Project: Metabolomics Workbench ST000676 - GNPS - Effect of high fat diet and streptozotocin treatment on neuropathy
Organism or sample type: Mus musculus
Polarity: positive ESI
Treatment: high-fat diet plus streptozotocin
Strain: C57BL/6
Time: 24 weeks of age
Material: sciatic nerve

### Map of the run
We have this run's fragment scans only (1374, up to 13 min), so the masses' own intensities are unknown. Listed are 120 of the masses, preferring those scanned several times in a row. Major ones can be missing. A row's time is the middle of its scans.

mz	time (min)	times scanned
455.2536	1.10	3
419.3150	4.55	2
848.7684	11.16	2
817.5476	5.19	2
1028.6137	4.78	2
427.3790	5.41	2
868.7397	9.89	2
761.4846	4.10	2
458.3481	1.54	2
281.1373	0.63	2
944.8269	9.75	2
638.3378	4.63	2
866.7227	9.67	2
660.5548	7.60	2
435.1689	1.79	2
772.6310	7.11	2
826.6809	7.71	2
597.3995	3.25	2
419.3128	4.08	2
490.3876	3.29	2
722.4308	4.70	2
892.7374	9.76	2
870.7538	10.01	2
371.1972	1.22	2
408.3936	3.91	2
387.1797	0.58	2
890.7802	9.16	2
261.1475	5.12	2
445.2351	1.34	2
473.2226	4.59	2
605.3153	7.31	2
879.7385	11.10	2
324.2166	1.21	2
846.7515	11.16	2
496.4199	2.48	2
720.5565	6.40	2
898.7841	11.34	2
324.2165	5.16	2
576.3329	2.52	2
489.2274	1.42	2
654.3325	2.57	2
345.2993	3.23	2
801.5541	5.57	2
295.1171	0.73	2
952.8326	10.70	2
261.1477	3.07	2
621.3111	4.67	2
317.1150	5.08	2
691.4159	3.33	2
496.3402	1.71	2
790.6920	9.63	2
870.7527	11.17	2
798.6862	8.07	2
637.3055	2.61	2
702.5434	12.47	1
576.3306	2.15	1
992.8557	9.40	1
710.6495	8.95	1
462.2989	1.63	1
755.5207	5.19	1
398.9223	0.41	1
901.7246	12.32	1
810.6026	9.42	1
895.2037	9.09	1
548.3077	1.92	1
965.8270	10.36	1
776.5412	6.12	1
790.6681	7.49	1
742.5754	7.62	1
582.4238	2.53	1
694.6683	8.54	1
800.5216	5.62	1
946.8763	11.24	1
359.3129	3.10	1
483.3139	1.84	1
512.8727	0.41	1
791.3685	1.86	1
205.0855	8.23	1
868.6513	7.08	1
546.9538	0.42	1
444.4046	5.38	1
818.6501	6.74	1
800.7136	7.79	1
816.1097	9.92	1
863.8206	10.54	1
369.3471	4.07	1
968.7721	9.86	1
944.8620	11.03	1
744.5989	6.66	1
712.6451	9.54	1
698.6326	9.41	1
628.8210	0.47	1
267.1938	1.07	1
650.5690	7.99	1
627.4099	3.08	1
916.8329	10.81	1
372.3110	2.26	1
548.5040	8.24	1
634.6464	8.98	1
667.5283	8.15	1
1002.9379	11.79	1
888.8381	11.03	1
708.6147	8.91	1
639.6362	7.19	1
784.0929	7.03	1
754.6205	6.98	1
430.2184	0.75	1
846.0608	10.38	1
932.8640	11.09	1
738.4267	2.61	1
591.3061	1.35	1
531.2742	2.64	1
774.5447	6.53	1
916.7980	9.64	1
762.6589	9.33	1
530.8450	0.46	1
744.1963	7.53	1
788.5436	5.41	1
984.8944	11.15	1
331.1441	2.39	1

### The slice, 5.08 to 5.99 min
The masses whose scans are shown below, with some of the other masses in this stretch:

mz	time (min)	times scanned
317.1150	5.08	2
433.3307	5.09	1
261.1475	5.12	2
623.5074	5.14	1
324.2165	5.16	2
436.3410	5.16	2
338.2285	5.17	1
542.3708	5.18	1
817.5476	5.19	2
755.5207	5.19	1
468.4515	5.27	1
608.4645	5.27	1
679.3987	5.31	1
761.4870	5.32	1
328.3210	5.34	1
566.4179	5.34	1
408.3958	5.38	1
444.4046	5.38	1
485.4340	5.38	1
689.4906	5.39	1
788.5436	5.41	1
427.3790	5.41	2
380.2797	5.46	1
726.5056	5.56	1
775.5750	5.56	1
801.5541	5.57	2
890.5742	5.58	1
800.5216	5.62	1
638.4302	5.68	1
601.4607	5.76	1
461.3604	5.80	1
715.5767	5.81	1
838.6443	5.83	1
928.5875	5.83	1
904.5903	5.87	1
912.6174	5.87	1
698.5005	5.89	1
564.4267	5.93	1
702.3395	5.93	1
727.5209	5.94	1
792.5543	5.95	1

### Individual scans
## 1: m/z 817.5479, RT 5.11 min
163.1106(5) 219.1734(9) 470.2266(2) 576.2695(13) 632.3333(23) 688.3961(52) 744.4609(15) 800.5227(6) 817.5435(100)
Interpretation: Tentative composition C48H73N4O7+. A better scan would help confirm this.
Fragment ions:
  163.1106 C11H15O+
  219.1734 C15H23O+
  576.2695 C32H38N3O7+
  632.3333 C36H46N3O7+
  688.3961 C40H54N3O7+
  744.4609 C44H62N3O7+
  800.5227 C48H70N3O7+
  817.5435 precursor

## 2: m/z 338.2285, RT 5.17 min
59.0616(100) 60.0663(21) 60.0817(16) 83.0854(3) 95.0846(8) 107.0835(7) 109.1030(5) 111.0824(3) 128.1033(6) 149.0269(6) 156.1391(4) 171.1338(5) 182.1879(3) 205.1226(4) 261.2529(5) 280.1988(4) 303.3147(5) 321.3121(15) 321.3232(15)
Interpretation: Low-mass fragments fit 95.0846 C7H11+, 60.0817 C3H10N+. No confident formula. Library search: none.

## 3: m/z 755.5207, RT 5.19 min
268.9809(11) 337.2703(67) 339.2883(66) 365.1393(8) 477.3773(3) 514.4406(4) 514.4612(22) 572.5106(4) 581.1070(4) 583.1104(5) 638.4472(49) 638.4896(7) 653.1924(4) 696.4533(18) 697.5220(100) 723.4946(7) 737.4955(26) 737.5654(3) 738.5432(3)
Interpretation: Tentative composition C42H76O9P+.
Fragment ions:
  337.2703 C21H37O3+
  339.2883 C21H39O3+
  723.4946 C41H72O8P+

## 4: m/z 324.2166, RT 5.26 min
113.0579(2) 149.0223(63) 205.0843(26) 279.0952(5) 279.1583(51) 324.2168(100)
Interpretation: Tentative composition C18H30NO4+. A better scan would help confirm this.
Fragment ions:
  149.0223 C8H5O3+
  279.1583 C16H23O4+
  324.2168 precursor

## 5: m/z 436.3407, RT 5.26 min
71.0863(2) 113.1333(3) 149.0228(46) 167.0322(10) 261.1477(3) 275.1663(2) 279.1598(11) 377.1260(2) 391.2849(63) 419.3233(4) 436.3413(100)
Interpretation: Likely formula C26H42O4 ([M+NH4]+, ion C26H46NO4+).
Fragment ions:
  149.0228 C8H5O3+
  167.0322 C8H7O4+
  279.1598 C16H23O4+
  391.2849 C24H39O4+
  436.3413 precursor

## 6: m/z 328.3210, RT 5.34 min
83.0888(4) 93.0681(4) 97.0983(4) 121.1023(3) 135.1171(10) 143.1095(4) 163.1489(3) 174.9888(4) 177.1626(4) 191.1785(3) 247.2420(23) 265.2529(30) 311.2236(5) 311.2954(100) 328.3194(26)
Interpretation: Likely the lipid FA 18:1 ethyl ester (C20H38O2, [M+NH4]+).
Fragment ions:
  135.1171 C10H15+
  177.1626 C13H21+
  247.2420 C18H31+
  265.2529 C18H33O+
  311.2954 C20H39O2+
  328.3194 precursor

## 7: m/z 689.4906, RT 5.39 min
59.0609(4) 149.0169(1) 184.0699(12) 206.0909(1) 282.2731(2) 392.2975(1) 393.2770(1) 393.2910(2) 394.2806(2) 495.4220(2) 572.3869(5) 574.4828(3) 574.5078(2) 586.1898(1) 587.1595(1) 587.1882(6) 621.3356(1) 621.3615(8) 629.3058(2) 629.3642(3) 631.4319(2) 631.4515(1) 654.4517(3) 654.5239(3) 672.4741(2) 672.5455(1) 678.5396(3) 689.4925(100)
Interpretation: Neutral losses: H2O + NH3 to 654.4517. Low-mass fragments fit 59.0609 C2H7N2+. No confident formula. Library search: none.

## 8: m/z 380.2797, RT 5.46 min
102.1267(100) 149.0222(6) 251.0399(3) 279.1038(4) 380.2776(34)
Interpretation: Candidate ion formulas, none certain: C22H38NO4+ 0.79. The first would be C22H37NO4 as [M+H]+. Under C22H38NO4+: assigned product ions: 149.0222 C8H5O3+, 102.1267 C6H16N+. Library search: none.

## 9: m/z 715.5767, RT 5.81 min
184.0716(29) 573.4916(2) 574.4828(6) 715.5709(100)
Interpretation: Level 3: SM 35:2;O2 | C40H79N2O6P | [M+H]+. Sum composition; the individual chains are not resolved.
Fragment ions:
  184.0716 C5H15NO4P+
  715.5709 precursor

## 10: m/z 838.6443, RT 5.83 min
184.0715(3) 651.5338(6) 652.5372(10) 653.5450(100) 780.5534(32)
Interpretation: A weak lead: HexCer 40:1;O4, C46H89NO10, [M+Na]+. Another ion of the same compound would help confirm this.
Fragment ions:
  652.5372 C35H74NO9+
  653.5450 C43H73O4+
  780.5534 C42H79NNaO10+

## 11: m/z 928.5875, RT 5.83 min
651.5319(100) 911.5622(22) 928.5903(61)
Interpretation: Lipid: PI 40:6 (C49H83O13P, [M+NH4]+).
Fragment ions:
  911.5622 C49H84O13P+
  928.5903 precursor

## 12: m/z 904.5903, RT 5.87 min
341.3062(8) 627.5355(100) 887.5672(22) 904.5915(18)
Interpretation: The ion is C47H87NO13P+. Likely class: Glycerophospholipids.
Fragment ions:
  887.5672 C47H84O13P+
  904.5915 precursor

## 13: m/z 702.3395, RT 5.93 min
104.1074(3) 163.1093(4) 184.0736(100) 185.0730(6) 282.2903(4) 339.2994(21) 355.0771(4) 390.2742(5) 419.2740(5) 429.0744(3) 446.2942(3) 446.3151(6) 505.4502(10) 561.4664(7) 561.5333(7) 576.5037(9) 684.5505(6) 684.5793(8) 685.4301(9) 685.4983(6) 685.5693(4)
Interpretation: Candidate ion formulas, none certain: C40H52N3O4S2+ 0.13. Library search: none.

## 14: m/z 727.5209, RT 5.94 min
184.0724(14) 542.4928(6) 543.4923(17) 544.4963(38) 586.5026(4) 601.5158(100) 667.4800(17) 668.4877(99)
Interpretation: Tentative composition C41H74O8P+. The selected precursor is its M+2 isotope peak.

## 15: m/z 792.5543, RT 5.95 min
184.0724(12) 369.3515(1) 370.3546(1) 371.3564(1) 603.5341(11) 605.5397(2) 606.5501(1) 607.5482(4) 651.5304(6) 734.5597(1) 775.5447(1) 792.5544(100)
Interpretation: Level 4: C45H79NO8P+.
Fragment ions:
  184.0724 C5H15NO4P+
  369.3515 C27H45+
  603.5341 C39H71O4+
  775.5447 C45H78NO7P+•
  792.5544 precursor

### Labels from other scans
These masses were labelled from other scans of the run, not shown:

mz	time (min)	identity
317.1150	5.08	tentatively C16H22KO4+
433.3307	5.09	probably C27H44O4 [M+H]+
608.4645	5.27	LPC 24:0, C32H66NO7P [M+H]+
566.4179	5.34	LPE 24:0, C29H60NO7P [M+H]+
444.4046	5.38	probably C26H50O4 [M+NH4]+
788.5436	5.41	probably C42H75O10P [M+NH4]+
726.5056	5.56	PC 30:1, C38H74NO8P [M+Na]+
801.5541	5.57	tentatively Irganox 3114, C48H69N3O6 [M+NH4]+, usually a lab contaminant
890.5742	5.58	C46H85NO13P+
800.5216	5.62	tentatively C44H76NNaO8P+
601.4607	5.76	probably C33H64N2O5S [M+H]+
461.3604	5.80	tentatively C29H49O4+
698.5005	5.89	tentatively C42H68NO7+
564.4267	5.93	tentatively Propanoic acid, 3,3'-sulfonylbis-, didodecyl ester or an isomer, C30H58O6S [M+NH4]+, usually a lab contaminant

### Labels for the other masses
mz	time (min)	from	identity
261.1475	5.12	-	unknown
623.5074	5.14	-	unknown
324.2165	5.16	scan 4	tentatively C18H30NO4+
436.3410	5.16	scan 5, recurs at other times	probably C26H42O4 [M+NH4]+ (perhaps background, or a peak's tail)
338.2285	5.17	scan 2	unknown
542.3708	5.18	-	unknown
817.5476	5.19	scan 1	tentatively C48H73N4O7+
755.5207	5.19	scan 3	tentatively C42H76O9P+
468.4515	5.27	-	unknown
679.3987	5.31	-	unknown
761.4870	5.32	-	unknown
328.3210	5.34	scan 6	likely FA 18:1 ethyl ester, C20H38O2 [M+NH4]+
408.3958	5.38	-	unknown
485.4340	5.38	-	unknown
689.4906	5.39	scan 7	unknown
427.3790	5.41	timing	probably [M+H]+ of the molecule that gives 444.4046 (C26H50O4)
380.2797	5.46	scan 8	unknown
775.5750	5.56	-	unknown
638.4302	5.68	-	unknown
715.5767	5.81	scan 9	SM 35:2;O2, C40H79N2O6P [M+H]+
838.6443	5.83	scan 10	tentatively HexCer 40:1;O4, C46H89NO10 [M+Na]+
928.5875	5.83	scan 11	PI 40:6, C49H83O13P [M+NH4]+
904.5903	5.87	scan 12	C47H87NO13P+
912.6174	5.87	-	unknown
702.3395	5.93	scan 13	unknown
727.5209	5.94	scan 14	perhaps an isotope peak of C41H74O8P+
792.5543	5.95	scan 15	C45H79NO8P+

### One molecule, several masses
- At 5.38 min, 2 masses probably come from one molecule, C26H50O4: 444.4046 [M+NH4]+ and 427.3790 [M+H]+.